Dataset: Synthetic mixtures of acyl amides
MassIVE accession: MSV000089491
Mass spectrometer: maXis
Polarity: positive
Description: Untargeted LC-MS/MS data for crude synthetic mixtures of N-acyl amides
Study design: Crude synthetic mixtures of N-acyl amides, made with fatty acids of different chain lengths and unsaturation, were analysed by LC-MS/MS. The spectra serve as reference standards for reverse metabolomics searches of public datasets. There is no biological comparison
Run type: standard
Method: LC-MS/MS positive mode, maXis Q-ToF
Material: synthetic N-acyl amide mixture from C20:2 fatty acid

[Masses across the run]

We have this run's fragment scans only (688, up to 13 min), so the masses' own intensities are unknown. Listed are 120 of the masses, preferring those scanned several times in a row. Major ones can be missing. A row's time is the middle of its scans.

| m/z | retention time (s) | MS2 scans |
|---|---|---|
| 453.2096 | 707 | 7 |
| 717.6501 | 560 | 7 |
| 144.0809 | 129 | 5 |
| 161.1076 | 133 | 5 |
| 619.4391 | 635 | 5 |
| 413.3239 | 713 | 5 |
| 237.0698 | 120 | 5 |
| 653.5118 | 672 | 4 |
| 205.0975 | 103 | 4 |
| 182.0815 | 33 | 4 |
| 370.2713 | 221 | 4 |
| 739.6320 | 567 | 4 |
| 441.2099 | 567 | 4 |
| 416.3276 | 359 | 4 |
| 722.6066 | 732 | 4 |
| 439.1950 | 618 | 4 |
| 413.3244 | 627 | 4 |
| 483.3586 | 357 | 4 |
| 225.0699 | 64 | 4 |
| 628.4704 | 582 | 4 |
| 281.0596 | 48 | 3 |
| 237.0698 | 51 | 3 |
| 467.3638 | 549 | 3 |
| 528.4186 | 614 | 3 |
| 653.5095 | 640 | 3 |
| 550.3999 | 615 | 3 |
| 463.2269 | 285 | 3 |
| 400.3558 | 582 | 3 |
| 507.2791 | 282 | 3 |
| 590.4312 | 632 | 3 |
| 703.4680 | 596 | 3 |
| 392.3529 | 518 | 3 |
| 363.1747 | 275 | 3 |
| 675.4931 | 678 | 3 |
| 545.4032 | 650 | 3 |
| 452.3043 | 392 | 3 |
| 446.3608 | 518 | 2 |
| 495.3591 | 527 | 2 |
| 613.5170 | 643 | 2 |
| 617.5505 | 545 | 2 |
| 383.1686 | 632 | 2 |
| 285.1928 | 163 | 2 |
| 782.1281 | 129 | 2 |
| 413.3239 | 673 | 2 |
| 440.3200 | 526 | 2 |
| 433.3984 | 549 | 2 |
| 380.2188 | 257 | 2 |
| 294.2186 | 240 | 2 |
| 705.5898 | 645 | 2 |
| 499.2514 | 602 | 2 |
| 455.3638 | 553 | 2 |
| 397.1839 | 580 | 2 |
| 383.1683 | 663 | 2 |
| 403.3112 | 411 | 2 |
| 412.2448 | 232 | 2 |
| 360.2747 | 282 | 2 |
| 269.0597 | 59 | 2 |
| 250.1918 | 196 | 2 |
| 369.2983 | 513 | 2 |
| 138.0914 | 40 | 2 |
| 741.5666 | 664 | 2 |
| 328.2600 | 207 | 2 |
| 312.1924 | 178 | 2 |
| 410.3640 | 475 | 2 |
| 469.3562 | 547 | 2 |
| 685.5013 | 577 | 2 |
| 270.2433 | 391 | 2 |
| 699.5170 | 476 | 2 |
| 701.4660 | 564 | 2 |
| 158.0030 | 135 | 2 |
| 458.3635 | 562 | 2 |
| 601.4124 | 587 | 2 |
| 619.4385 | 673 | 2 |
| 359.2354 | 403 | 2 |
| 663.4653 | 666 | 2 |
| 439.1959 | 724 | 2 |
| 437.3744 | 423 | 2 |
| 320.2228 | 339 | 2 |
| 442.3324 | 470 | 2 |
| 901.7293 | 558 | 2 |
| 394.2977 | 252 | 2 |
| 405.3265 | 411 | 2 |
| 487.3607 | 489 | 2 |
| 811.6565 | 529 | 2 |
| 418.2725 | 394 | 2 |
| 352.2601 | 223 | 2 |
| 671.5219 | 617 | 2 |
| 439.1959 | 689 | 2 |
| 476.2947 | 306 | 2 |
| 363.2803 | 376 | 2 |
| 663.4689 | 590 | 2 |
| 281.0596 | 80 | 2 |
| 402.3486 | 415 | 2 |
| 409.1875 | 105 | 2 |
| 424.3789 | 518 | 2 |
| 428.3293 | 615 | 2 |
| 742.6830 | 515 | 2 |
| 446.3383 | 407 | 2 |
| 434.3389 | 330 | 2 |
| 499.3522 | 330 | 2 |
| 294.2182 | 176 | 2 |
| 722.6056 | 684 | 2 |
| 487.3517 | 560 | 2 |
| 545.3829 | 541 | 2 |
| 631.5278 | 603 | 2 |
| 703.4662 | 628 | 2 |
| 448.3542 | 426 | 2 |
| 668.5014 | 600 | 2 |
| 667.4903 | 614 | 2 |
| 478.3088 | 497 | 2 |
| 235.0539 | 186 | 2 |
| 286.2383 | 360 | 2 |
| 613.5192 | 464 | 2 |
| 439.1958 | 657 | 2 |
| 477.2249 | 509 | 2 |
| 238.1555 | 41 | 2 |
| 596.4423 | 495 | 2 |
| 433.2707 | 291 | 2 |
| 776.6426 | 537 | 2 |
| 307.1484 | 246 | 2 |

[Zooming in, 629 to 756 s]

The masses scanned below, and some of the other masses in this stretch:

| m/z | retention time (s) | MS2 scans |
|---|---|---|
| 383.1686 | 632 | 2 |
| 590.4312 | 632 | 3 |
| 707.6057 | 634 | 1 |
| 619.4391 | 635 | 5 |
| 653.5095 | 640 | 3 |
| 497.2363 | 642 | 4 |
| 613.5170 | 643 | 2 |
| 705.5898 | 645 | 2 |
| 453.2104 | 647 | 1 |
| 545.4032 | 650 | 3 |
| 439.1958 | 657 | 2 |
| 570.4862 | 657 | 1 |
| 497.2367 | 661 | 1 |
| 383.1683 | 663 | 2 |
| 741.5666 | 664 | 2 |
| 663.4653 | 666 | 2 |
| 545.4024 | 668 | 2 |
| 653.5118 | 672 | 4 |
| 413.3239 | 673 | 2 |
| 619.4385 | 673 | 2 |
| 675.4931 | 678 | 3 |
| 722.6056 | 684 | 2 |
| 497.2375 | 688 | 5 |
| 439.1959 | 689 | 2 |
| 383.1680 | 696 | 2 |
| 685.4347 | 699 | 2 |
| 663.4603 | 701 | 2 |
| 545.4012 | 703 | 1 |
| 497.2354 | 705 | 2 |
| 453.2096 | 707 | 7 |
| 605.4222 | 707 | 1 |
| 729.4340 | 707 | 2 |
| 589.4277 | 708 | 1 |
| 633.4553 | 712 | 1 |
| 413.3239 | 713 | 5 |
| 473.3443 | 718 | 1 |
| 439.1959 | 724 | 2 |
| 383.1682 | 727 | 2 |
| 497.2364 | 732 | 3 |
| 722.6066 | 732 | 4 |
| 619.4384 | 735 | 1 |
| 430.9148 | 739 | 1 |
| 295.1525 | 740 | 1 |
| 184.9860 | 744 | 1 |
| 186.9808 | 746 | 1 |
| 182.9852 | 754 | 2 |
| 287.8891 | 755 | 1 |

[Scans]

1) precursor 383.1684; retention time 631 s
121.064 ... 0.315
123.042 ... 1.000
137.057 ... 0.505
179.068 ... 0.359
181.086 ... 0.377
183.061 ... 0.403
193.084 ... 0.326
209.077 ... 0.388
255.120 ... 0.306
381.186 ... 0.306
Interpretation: Likely formula C17H28O8 ([M+Na]+, ion C17H28NaO8+). Confidence 0.86.
Annotated peaks: 123.042 C5H8NaO2+ | 137.057 C6H10NaO2+ | 179.068 C8H12NaO3+ | 181.086 C10H13O3+ | 193.084 C9H14NaO3+ | 255.120 C11H20NaO5+

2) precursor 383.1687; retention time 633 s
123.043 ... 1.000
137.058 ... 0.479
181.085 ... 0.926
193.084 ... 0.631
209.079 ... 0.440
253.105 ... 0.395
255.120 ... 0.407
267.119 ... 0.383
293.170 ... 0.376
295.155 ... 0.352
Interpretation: Tentative composition C17H28NaO8+.

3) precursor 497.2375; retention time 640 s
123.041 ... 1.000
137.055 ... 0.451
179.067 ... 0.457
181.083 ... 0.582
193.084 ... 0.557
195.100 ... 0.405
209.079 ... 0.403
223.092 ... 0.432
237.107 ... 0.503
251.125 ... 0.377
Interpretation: Tentative composition C23H38NaO10+. A better scan would help confirm this. Confidence 0.56.
Annotated peaks: 123.041 C5H8NaO2+ | 179.067 C8H12NaO3+ | 181.083 C8H14NaO3+ | 193.084 C9H14NaO3+ | 195.100 C9H16NaO3+ | 209.079 C9H14NaO4+ | 251.125 C12H20NaO4+

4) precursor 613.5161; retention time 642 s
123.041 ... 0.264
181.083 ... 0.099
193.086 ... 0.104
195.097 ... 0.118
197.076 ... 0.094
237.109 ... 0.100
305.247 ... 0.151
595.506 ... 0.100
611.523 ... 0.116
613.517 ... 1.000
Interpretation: Precursor loses H2O to 595.506.

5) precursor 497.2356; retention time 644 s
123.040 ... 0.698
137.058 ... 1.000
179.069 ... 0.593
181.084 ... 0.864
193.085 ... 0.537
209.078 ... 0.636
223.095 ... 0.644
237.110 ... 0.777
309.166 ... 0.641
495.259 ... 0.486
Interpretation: Tentative composition C23H38NaO10+. A better scan would help confirm this.

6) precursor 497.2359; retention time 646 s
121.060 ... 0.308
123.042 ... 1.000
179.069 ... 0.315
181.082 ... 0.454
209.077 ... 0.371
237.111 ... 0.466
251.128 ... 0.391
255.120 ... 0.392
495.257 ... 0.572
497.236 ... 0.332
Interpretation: Tentative composition C23H38NaO10+.

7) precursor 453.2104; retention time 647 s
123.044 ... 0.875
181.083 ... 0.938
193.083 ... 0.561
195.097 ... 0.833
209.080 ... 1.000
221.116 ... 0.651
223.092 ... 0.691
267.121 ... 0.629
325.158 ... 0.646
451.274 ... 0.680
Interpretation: Tentative composition C21H34NaO9+.

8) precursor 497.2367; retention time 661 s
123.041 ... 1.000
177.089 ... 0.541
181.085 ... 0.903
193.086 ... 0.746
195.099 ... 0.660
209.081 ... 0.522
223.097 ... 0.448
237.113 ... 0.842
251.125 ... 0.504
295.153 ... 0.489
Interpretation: Likely formula C23H38O10 ([M+Na]+, ion C23H38NaO10+). Confidence 0.87.
Annotated peaks: 123.041 C5H8NaO2+ | 177.089 C9H14NaO2+ | 193.086 C11H13O3+ | 195.099 C9H16NaO3+ | 209.081 C11H13O4+ | 223.097 C12H15O4+ | 237.113 C13H17O4+ | 251.125 C12H20NaO4+ | 295.153 C16H23O5+

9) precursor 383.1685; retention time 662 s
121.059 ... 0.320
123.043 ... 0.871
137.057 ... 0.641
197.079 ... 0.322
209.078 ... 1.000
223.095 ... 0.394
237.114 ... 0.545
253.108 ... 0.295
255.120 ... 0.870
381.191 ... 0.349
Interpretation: Likely formula C17H28O8 ([M+Na]+, ion C17H28NaO8+). Confidence 0.86.
Annotated peaks: 123.043 C5H8NaO2+ | 137.057 C6H10NaO2+ | 197.079 C8H14NaO4+ | 209.078 C9H14NaO4+ | 223.095 C10H16NaO4+ | 253.108 C13H17O5+ | 255.120 C11H20NaO5+

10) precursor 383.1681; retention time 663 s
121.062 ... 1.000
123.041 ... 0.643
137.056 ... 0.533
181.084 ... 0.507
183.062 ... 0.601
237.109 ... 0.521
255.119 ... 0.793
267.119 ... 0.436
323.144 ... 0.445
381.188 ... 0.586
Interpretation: Tentative composition C17H28NaO8+.

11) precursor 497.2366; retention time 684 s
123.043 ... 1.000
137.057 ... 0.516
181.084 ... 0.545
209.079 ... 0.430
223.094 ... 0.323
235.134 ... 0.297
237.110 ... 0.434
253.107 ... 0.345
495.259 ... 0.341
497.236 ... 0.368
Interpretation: Likely formula C23H38O10 ([M+Na]+, ion C23H38NaO10+). A better scan would help confirm this. Confidence 0.75.
Annotated peaks: 123.043 C7H7O2+ | 137.057 C6H10NaO2+ | 181.084 C8H14NaO3+ | 209.079 C9H14NaO4+ | 223.094 C10H16NaO4+ | 235.134 C14H19O3+ | 237.110 C11H18NaO4+ | 253.107 C13H17O5+ | 497.236 precursor

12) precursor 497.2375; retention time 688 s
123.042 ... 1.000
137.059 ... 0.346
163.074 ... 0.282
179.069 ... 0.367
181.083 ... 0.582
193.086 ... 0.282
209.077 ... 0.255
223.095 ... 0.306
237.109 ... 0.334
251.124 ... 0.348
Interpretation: Likely formula C23H38O10 ([M+Na]+, ion C23H38NaO10+). A better scan would help confirm this. Confidence 0.75.
Annotated peaks: 123.042 C5H8NaO2+ | 163.074 C8H12NaO2+ | 181.083 C8H14NaO3+ | 193.086 C11H13O3+ | 223.095 C10H16NaO4+

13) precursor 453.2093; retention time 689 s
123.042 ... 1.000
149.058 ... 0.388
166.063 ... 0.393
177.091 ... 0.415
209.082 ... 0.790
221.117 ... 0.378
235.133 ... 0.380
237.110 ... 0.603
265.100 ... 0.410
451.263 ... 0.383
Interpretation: Tentative composition C21H34NaO9+. A better scan would help confirm this. Confidence 0.73.
Annotated peaks: 123.042 C5H8NaO2+ | 149.058 C7H10NaO2+ | 166.063 C9H10O3+• | 177.091 C11H13O2+ | 209.082 C11H13O4+ | 221.117 C13H17O3+ | 235.133 C14H19O3+ | 237.110 C11H18NaO4+

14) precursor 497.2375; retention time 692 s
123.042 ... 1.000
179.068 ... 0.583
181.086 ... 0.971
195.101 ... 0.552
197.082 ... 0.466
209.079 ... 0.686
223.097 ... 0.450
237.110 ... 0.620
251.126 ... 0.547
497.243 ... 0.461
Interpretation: Tentative composition C23H38NaO10+. Confidence 0.65.
Annotated peaks: 123.042 C5H8NaO2+ | 179.068 C8H12NaO3+ | 181.086 C10H13O3+ | 195.101 C11H15O3+ | 209.079 C9H14NaO4+ | 223.097 C12H15O4+ | 237.110 C11H18NaO4+ | 251.126 C12H20NaO4+

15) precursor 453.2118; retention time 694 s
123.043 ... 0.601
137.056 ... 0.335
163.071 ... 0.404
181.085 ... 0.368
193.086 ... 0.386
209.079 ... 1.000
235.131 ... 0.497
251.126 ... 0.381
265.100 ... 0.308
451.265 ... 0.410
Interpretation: Tentative composition C21H34NaO9+. A better scan would help confirm this. Confidence 0.77.
Annotated peaks: 123.043 C5H8NaO2+ | 193.086 C11H13O3+ | 209.079 C9H14NaO4+ | 235.131 C12H20NaO3+ | 251.126 C12H20NaO4+

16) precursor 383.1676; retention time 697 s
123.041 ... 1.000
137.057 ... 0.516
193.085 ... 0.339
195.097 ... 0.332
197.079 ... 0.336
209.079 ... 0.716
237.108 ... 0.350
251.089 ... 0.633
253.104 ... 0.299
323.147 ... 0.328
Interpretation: Likely formula C17H28O8 ([M+Na]+, ion C17H28NaO8+). Confidence 0.85.
Annotated peaks: 123.041 C5H8NaO2+ | 137.057 C6H10NaO2+ | 193.085 C11H13O3+ | 197.079 C8H14NaO4+ | 209.079 C9H14NaO4+ | 251.089 C11H16NaO5+ | 253.104 C11H18NaO5+ | 323.147 C15H24NaO6+ (loss of C2H4O2)

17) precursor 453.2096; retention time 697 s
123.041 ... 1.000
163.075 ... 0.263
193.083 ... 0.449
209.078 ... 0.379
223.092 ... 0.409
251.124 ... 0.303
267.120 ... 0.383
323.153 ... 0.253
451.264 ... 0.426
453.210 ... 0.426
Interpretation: Tentative composition C21H34NaO9+. A better scan would help confirm this.

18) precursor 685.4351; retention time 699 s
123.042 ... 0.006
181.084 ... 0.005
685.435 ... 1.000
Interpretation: Tentative composition C42H63NaO4P+. Another ion of the same compound would help confirm this.

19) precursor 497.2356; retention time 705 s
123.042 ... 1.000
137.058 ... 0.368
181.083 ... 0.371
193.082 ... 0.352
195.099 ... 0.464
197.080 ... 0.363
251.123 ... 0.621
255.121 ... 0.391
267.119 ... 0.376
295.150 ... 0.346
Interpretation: Likely formula C23H38O10 ([M+Na]+, ion C23H38NaO10+). A better scan would help confirm this. Confidence 0.72.
Annotated peaks: 123.042 C5H8NaO2+ | 137.058 C6H10NaO2+ | 181.083 C8H14NaO3+ | 195.099 C9H16NaO3+ | 197.080 C10H13O4+ | 255.121 C11H20NaO5+

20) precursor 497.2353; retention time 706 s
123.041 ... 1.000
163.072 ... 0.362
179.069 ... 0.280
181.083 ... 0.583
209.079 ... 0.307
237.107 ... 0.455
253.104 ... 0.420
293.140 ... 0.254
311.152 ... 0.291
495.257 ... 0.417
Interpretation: Tentative composition C23H38NaO10+. A better scan would help confirm this.

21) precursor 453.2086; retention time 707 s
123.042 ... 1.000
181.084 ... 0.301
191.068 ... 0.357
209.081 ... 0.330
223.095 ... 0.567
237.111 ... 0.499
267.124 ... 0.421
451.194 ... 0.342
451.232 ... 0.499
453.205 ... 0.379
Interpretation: Tentative composition C21H34NaO9+. A better scan would help confirm this. Confidence 0.78.
Annotated peaks: 123.042 C5H8NaO2+ | 181.084 C8H14NaO3+ | 191.068 C9H12NaO3+ | 209.081 C11H13O4+ | 223.095 C10H16NaO4+ | 237.111 C11H18NaO4+ | 453.205 precursor

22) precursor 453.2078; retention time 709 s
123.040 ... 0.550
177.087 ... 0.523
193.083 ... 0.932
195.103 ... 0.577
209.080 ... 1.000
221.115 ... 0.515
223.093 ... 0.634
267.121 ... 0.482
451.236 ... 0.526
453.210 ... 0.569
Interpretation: Likely formula C21H34O9 ([M+Na]+, ion C21H34NaO9+).

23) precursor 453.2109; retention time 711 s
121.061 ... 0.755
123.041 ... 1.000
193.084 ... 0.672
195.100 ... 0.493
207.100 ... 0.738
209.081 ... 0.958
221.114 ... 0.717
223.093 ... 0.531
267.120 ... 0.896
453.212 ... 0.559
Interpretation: Tentative composition C21H34NaO9+. A better scan would help confirm this. Confidence 0.75.
Annotated peaks: 123.041 C5H8NaO2+ | 193.084 C9H14NaO3+ | 195.100 C9H16NaO3+ | 207.100 C10H16NaO3+ | 209.081 C11H13O4+ | 267.120 C12H20NaO5+ | 453.212 precursor

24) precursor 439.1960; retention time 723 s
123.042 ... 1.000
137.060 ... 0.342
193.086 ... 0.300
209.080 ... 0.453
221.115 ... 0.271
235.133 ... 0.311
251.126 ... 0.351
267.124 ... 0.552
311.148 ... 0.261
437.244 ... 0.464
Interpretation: Small ions: 137.060 C8H9O2+.

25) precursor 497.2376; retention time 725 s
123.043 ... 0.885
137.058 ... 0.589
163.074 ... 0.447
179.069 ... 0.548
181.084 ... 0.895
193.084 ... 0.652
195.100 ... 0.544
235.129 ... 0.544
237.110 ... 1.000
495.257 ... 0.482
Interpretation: Likely formula C23H38O10 ([M+Na]+, ion C23H38NaO10+). A better scan would help confirm this. Confidence 0.83.
Annotated peaks: 137.058 C6H10NaO2+ | 163.074 C8H12NaO2+ | 179.069 C8H12NaO3+ | 181.084 C8H14NaO3+ | 193.084 C9H14NaO3+ | 195.100 C9H16NaO3+ | 237.110 C11H18NaO4+

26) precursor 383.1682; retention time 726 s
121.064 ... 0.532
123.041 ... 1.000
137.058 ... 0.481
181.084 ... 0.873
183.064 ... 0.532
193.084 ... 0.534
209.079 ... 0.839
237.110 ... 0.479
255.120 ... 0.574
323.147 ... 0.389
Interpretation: Tentative composition C17H28NaO8+. Confidence 0.69.
Annotated peaks: 121.064 C8H9O+ | 123.041 C5H8NaO2+ | 137.058 C6H10NaO2+ | 181.084 C8H14NaO3+ | 183.064 C7H12NaO4+ | 193.084 C9H14NaO3+ | 209.079 C9H14NaO4+ | 237.110 C11H18NaO4+ | 255.120 C11H20NaO5+ | 323.147 C15H24NaO6+ (loss of C2H4O2)

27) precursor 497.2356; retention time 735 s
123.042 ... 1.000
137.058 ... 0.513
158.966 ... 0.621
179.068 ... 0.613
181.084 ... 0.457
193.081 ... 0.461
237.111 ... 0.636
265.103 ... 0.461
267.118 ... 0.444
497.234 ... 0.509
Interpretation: Likely formula C23H38O10 ([M+Na]+, ion C23H38NaO10+). A better scan would help confirm this. Confidence 0.82.
Annotated peaks: 123.042 C5H8NaO2+ | 179.068 C8H12NaO3+ | 181.084 C8H14NaO3+ | 237.111 C13H17O4+ | 497.234 precursor

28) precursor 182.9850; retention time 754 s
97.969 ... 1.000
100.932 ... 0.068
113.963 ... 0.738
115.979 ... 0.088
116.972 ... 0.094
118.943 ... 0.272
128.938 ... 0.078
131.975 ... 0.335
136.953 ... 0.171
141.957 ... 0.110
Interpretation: Reads as inorganic or metal-containing ion. Confidence 0.80.

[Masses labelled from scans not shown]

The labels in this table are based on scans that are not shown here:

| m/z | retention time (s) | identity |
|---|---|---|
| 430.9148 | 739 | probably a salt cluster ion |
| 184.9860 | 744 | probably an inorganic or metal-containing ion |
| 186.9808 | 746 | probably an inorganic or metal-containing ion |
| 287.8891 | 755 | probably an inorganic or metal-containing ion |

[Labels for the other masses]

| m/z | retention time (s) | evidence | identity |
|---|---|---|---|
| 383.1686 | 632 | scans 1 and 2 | probably C17H28O8 [M+Na]+ |
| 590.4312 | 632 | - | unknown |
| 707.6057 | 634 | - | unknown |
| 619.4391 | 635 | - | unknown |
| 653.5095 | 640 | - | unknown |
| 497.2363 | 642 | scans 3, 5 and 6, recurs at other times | tentatively C23H38NaO10+ (perhaps background, or a peak's tail) |
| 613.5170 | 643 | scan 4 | unknown |
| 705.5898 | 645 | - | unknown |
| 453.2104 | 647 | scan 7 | tentatively C21H34NaO9+ |
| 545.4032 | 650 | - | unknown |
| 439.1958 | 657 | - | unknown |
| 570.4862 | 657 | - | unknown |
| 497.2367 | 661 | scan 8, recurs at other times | probably C23H38O10 [M+Na]+ (perhaps background, or a peak's tail) |
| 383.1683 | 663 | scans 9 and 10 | probably C17H28O8 [M+Na]+ |
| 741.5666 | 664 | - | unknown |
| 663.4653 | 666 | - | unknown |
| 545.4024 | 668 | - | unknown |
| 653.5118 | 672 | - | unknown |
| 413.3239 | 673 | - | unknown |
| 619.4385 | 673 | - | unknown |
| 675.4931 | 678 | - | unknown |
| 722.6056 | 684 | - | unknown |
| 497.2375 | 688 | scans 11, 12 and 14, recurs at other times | probably C23H38O10 [M+Na]+ (perhaps background, or a peak's tail) |
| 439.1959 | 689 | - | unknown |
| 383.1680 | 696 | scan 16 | probably C17H28O8 [M+Na]+ |
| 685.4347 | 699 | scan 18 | tentatively C42H63NaO4P+ |
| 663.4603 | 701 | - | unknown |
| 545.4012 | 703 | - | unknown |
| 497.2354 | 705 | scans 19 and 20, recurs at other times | probably C23H38O10 [M+Na]+ (perhaps background, or a peak's tail) |
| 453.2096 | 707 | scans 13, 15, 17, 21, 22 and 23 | probably C21H34O9 [M+Na]+ |
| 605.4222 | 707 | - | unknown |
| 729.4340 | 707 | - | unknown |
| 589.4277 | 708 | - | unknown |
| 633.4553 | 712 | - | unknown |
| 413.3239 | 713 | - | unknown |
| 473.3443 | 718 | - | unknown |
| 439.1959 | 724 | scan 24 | unknown |
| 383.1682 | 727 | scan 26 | tentatively C17H28NaO8+ |
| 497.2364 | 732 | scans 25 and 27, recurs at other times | probably C23H38O10 [M+Na]+ (perhaps background, or a peak's tail) |
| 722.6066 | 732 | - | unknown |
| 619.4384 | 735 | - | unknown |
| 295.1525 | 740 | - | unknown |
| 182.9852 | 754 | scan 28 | probably an inorganic or metal-containing ion |